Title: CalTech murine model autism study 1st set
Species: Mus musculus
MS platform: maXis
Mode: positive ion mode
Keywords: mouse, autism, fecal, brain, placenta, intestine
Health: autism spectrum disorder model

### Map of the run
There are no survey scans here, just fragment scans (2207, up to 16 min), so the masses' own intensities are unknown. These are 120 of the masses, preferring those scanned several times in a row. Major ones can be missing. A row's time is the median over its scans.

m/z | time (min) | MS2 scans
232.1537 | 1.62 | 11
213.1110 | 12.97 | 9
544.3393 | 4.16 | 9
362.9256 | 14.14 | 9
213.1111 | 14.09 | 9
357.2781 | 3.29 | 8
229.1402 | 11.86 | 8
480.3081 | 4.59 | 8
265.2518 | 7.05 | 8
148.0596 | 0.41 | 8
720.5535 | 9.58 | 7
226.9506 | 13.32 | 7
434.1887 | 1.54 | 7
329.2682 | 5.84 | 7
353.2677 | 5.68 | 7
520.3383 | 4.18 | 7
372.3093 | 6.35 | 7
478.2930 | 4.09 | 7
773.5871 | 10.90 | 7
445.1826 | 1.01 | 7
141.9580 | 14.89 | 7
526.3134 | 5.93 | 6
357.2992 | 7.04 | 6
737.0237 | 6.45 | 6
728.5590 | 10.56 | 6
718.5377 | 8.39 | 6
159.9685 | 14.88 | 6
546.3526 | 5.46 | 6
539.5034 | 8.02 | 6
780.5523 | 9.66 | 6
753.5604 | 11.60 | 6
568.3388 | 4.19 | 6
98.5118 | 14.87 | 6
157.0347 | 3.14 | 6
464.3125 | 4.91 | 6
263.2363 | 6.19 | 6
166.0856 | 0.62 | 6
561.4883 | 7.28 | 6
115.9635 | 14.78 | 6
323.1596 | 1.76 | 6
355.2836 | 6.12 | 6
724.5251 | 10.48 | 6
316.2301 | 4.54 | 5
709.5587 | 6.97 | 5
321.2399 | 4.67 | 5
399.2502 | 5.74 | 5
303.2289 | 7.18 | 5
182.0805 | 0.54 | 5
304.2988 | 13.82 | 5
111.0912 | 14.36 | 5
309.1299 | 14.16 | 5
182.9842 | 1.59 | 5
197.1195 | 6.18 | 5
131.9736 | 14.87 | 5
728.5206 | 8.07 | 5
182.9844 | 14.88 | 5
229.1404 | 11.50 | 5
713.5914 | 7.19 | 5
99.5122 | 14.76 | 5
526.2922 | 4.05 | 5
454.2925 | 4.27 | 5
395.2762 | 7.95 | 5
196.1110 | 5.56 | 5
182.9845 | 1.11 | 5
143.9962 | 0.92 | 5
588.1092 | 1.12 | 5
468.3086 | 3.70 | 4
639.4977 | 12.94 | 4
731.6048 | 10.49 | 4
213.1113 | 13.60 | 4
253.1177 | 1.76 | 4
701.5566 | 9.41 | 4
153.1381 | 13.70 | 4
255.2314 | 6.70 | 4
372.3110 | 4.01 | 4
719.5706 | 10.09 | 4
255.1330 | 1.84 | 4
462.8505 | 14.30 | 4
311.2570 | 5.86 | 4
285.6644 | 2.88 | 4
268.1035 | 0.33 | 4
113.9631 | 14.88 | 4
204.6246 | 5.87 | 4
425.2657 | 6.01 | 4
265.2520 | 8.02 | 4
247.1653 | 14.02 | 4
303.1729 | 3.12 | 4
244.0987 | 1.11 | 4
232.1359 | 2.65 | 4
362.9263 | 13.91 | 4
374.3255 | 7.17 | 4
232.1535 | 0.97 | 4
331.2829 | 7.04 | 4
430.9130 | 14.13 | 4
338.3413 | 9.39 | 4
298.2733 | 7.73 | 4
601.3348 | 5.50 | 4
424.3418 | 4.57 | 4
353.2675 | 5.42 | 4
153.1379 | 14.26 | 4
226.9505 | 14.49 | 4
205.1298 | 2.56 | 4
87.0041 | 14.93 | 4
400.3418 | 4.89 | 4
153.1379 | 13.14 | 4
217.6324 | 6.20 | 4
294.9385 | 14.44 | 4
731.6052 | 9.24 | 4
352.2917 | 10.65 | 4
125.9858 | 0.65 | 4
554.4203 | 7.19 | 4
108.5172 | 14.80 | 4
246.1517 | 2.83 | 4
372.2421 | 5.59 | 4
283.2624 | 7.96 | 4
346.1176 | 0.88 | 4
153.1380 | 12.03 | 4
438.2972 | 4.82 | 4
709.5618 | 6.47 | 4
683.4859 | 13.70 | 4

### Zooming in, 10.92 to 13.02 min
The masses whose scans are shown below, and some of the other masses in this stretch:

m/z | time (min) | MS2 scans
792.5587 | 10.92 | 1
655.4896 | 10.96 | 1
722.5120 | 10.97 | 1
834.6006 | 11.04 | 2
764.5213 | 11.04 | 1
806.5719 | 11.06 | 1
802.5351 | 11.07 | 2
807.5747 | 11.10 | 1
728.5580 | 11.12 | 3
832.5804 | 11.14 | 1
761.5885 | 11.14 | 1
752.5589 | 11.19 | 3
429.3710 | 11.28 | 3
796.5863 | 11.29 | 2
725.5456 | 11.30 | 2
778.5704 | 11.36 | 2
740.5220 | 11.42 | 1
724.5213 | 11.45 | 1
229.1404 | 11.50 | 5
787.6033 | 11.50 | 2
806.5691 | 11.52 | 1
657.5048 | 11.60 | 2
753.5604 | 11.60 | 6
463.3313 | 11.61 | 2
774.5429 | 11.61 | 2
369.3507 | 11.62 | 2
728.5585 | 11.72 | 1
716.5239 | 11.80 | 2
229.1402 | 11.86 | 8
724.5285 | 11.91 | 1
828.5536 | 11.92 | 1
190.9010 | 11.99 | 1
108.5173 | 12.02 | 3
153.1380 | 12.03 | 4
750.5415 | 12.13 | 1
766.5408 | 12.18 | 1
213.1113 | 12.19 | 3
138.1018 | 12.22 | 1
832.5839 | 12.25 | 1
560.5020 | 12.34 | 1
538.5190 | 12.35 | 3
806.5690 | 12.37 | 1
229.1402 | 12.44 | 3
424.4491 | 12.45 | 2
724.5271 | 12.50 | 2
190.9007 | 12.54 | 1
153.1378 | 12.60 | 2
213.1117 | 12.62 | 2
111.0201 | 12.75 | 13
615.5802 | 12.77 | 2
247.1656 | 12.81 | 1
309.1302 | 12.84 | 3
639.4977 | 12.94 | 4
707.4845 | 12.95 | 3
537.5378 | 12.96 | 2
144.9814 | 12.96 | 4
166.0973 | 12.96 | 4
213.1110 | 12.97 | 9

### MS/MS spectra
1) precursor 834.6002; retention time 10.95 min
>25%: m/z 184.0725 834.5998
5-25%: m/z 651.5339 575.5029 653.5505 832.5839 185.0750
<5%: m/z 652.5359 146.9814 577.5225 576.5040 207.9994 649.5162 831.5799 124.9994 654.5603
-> Lipid PC 40:6 (C48H84NO8P, [M+H]+); chains and positions are not fixed.
Peak assignments:
184.0725: C5H15NO4P+
575.5029: C37H67O4+
834.5998: C48H85NO8P+ (precursor)

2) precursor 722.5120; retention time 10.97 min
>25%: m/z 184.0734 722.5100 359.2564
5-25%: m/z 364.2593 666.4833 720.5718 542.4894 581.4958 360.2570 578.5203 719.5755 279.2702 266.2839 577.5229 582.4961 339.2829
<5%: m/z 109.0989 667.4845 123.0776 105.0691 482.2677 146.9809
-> The ion is C41H73NO7P+. Class: Glycerophospholipids.
Peak assignments:
184.0734: C5H15NO4P+
266.2839: C18H36N+
359.2564: C23H35O3+
364.2593: C18H39NO4P+
542.4894: C36H64NO2+
582.4961: C35H69NO3P+
666.4833: C38H69NO6P+
722.5100: C41H73NO7P+ (precursor)

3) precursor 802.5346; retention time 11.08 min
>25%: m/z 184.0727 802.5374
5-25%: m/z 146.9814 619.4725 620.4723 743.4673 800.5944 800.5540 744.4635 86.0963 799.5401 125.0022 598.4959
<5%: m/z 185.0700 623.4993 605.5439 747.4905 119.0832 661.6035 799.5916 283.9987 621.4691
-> The ion is C44H78NNaO8P+. Class: Glycerophospholipids. This ion alone may not settle the call.
Peak assignments:
86.0963: C5H12N+
146.9814: C2H5NaO4P+
619.4725: C41H63O4+
620.4723: C35H68NNaO4P+
802.5374: C44H78NNaO8P+ (precursor)

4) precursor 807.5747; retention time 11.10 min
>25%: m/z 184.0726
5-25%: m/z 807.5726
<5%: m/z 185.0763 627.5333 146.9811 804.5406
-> Likely the lipid PC 38:6 (C46H80NO8P, [M+H]+). The selected precursor is its M+1 isotope peak.

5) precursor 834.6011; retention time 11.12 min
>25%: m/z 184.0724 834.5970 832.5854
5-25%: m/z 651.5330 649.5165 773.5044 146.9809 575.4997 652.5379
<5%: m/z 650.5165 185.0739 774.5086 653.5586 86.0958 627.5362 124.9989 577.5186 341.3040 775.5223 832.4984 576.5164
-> Likely the lipid PC 40:6 (C48H84NO8P, [M+H]+).
Peak assignments:
184.0724: C5H15NO4P+
575.4997: C37H67O4+
834.5970: C48H85NO8P+ (precursor)

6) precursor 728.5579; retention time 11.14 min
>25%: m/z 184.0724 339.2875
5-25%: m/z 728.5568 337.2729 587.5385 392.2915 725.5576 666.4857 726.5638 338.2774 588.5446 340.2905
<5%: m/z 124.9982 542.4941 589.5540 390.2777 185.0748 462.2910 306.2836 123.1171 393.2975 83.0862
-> The ion is C41H79NO7P+. Class: Glycerophospholipids.
Peak assignments:
124.9982: C2H6O4P+
184.0724: C5H15NO4P+
337.2729: C21H37O3+
339.2875: C21H39O3+
587.5385: C39H71O3+
588.5446: C35H75NO3P+
666.4857: C38H69NO6P+
728.5568: C41H79NO7P+ (precursor)

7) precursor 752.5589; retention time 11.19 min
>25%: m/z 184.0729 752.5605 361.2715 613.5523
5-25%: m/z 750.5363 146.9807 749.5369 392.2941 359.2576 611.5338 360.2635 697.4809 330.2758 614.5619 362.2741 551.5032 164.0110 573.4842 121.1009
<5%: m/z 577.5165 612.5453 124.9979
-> Tentative composition C43H79NO7P+. Class: Glycerophospholipids.
Peak assignments:
121.1009: C9H13+
164.0110: C4H7NO4P+
184.0729: C5H15NO4P+
359.2576: C23H35O3+
360.2635: C19H39NO3P+
361.2715: C23H37O3+
392.2941: C27H38NO+
551.5032: C35H67O4+
573.4842: C37H65O4+
577.5165: C37H69O4+
611.5338: C41H71O3+
612.5453: C37H75NO3P+
613.5523: C41H73O3+
752.5605: C43H79NO7P+ (precursor)

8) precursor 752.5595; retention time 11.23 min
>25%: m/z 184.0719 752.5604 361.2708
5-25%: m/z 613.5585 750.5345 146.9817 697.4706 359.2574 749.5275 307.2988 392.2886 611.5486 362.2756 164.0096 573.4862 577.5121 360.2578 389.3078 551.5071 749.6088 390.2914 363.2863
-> Likely formula C43H78NO7P ([M+H]+, ion C43H79NO7P+). Class: Glycerophospholipids.
Peak assignments:
164.0096: C4H7NO4P+
184.0719: C5H15NO4P+
307.2988: C21H39O+
359.2574: C23H35O3+
361.2708: C23H37O3+
363.2863: C23H39O3+
392.2886: C20H43NO4P+
573.4862: C37H65O4+
611.5486: C38H76O3P+
752.5604: C43H79NO7P+ (precursor)

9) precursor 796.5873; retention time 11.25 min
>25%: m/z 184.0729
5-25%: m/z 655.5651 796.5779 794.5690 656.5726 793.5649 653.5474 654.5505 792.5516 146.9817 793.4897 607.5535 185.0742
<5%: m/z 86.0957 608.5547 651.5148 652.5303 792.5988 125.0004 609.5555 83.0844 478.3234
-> Tentative composition C45H83NO8P+. Class: Glycerophospholipids. This scan alone may not settle the call.
Peak assignments:
86.0957: C5H12N+
184.0729: C5H15NO4P+
655.5651: C43H75O4+
656.5726: C39H79NO4P+
796.5779: C45H83NO8P+ (precursor)

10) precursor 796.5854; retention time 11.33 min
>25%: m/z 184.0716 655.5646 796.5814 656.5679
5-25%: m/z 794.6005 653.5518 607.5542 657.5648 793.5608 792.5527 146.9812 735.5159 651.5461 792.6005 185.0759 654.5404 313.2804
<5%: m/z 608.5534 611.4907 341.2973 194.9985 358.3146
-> The ion is C45H83NO8P+. Class: Glycerophospholipids.
Peak assignments:
184.0716: C5H15NO4P+
651.5461: C40H76O4P+
653.5518: C43H73O4+
655.5646: C43H75O4+
796.5814: C45H83NO8P+ (precursor)

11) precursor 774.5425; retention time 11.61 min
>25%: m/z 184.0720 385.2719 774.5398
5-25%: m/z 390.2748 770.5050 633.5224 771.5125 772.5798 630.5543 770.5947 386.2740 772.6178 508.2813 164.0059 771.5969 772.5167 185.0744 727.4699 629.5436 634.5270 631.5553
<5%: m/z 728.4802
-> The ion is C45H77NO7P+. Class: Glycerophospholipids.
Peak assignments:
184.0720: C5H15NO4P+
508.2813: C27H43NO6P+
633.5224: C43H69O3+
774.5398: C45H77NO7P+ (precursor)

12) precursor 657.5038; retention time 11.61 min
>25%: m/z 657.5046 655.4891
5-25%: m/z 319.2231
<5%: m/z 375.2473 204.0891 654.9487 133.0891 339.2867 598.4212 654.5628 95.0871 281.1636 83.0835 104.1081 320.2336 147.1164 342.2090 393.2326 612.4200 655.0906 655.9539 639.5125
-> The ion is C39H70NaO6+.

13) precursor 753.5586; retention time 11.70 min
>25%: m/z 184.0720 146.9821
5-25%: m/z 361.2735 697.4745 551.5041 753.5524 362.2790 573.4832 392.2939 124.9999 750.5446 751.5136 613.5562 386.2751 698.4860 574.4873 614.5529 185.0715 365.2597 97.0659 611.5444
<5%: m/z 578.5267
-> The ion is C43H79NO7P+. Class: Glycerophospholipids. The selected precursor is its M+1 isotope peak.

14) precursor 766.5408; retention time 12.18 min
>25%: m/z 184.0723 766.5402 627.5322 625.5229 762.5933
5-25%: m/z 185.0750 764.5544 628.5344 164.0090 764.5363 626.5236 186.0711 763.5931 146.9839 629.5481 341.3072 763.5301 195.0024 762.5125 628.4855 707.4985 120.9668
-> Tentative composition C43H77NO8P+. This scan alone may not settle the call.
Peak assignments:
146.9839: C4H4O4P+
164.0090: C4H7NO4P+
184.0723: C5H15NO4P+
627.5322: C41H71O4+
629.5481: C41H73O4+
707.4985: C41H72O7P+
766.5402: C43H77NO8P+ (precursor)

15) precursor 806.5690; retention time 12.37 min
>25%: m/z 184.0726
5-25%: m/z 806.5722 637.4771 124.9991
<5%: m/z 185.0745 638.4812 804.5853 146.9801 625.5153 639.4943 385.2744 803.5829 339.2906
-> Likely formula C46H80NO8P ([M+H]+, ion C46H81NO8P+). Class: Glycerophospholipids. This scan alone may not settle the call.
Peak assignments:
124.9991: C2H6O4P+
184.0726: C5H15NO4P+
806.5722: C46H81NO8P+ (precursor)

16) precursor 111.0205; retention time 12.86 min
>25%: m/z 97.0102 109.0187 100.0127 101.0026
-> Tentative composition C2H8O3P+.

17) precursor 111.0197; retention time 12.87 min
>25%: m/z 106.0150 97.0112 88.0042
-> Tentative composition C2H8O3P+. This scan alone may not settle the call.

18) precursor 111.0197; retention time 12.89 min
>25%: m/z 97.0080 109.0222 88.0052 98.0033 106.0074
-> Tentative composition C2H8O3P+. This scan alone may not settle the call.

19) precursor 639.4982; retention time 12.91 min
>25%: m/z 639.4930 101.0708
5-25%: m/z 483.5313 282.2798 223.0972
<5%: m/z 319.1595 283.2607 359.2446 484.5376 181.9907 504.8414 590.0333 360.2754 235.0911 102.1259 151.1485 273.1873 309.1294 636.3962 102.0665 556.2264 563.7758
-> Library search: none. Formula: undetermined. Small ions: 151.1485 C11H19+, 101.0708 C4H9N2O+.

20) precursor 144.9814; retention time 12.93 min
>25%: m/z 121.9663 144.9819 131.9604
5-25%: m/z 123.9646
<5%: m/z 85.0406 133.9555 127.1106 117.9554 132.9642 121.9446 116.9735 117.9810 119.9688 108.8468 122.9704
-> Reads as inorganic or metal-containing ion.

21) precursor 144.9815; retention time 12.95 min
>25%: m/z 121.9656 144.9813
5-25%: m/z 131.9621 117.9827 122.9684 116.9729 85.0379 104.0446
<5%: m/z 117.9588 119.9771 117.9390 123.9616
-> Reads as inorganic or metal-containing ion.

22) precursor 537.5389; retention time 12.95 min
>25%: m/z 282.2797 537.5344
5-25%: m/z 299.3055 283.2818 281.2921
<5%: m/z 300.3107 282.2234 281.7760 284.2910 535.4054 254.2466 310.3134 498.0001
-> Tentatively N-[2-(hexadecanoylamino)ethyl]hexadecanamide, CCCCCCCCCCCCCCCC(=O)NCCNC(=O)CCCCCCCCCCCCCCC or a related isomer (C34H68N2O2, [M+H]+). Class: Fatty Acyls.
Peak assignments:
281.2921: C18H37N2+
282.2797: C18H36NO+
299.3055: C18H39N2O+
537.5344: C34H69N2O2+ (precursor)

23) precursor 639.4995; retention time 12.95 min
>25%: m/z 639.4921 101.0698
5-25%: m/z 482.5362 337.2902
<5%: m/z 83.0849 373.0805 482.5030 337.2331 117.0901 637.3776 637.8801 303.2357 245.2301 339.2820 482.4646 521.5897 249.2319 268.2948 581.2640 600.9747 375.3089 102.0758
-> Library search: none. Formula: undetermined. Small ions: 101.0698 C4H9N2O+, 83.0849 C6H11+.

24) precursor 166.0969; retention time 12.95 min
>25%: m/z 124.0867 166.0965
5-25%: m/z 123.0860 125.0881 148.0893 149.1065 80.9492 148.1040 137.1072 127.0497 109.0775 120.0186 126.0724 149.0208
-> Likely formula C8H11N3O ([M+H]+, ion C8H12N3O+). This scan alone may not settle the call.
Peak assignments:
124.0867: C6H10N3+
166.0965: C8H12N3O+ (precursor)
Chance of each structure for C8H11N3O [M+H]+:
N-(4,6-dimethylpyrimidin-2-yl)acetamide, CC(=O)Nc1nc(C)cc(C)n1 0.15
something else 0.85

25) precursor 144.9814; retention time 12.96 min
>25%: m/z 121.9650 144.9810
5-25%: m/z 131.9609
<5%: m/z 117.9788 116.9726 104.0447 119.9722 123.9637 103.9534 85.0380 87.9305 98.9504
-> Reads as inorganic or metal-containing ion.

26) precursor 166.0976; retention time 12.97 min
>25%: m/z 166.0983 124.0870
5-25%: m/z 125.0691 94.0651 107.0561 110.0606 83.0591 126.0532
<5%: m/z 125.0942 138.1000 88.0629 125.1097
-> Likely formula C8H11N3O ([M+H]+, ion C8H12N3O+). Class: Organonitrogen compounds.
Peak assignments:
83.0591: C4H7N2+
94.0651: C6H8N+
110.0606: C6H8NO+
124.0870: C6H10N3+
166.0983: C8H12N3O+ (precursor)
Chance of each structure for C8H11N3O [M+H]+:
N-(4,6-dimethylpyrimidin-2-yl)acetamide, CC(=O)Nc1nc(C)cc(C)n1 0.05
N-(2,5-dimethylpyrimidin-4-yl)acetamide, CC(=O)Nc1nc(C)ncc1C (in silico) 0.05
something else 0.90

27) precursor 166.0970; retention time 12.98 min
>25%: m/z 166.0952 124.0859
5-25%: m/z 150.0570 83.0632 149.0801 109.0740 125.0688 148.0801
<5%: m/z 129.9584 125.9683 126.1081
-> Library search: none. Formula: undetermined. Losses from the precursor: C2H2O to 124.0859. Small ions: 124.0859 C6H10N3+.

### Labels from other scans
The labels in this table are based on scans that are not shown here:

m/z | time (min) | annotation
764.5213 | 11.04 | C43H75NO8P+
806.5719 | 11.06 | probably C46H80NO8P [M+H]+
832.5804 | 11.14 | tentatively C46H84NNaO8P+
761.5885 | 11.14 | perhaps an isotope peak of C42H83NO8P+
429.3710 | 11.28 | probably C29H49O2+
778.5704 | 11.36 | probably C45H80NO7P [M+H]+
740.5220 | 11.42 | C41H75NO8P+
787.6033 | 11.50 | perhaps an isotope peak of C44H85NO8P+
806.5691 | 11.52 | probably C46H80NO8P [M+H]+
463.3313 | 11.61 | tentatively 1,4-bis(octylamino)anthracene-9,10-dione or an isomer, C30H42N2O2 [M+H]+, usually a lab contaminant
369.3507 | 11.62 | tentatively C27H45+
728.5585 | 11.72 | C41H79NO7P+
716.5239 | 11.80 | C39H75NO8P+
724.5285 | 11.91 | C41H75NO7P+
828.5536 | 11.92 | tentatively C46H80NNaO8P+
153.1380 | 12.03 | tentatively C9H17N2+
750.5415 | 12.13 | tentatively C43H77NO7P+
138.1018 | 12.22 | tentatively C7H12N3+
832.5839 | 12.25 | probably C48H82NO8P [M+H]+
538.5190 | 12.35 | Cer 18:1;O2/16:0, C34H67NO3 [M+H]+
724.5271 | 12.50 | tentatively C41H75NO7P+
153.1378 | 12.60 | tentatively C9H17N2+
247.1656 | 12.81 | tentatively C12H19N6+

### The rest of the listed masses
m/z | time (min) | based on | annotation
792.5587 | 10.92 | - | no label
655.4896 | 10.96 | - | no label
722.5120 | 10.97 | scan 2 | C41H73NO7P+
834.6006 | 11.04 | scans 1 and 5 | PC 40:6, C48H84NO8P [M+H]+
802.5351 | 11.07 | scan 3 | probably C44H78NNaO8P+
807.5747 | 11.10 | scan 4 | perhaps an isotope peak of C46H81NO8P+
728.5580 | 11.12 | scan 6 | C41H79NO7P+
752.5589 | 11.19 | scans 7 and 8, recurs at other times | probably C43H78NO7P [M+H]+ (perhaps background, or a peak's tail)
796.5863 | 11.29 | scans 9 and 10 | tentatively C45H83NO8P+
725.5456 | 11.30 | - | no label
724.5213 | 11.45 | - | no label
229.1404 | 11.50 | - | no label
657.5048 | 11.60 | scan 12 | probably C39H70NaO6+
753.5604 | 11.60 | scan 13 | perhaps an isotope peak of C43H79NO7P+
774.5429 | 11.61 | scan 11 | C45H77NO7P+
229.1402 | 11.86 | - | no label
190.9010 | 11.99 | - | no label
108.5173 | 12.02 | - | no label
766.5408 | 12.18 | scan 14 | tentatively C43H77NO8P+
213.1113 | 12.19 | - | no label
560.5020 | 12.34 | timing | probably [M+Na]+ of the molecule that gives 538.5190 (Cer 18:1;O2/16:0)
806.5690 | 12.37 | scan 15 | probably C46H80NO8P [M+H]+
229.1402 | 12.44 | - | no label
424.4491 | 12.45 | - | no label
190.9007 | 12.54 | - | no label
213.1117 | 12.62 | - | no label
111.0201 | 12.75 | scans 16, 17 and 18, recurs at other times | tentatively C2H8O3P+ (perhaps background, or a peak's tail)
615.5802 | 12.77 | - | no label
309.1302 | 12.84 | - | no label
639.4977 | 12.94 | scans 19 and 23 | no label
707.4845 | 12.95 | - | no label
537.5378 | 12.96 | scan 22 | tentatively N-[2-(hexadecanoylamino)ethyl]hexadecanamide or an isomer, C34H68N2O2 [M+H]+, usually a lab contaminant
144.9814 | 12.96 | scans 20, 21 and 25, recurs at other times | probably an inorganic or metal-containing ion (perhaps background, or a peak's tail)
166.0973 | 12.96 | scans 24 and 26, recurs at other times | probably C8H11N3O [M+H]+ (perhaps background, or a peak's tail)
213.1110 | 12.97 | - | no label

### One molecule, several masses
- At 12.35 min, 2 masses probably come from one molecule, Cer 18:1;O2/16:0 (C34H67NO3): 538.5190 [M+H]+ and 560.5020 [M+Na]+.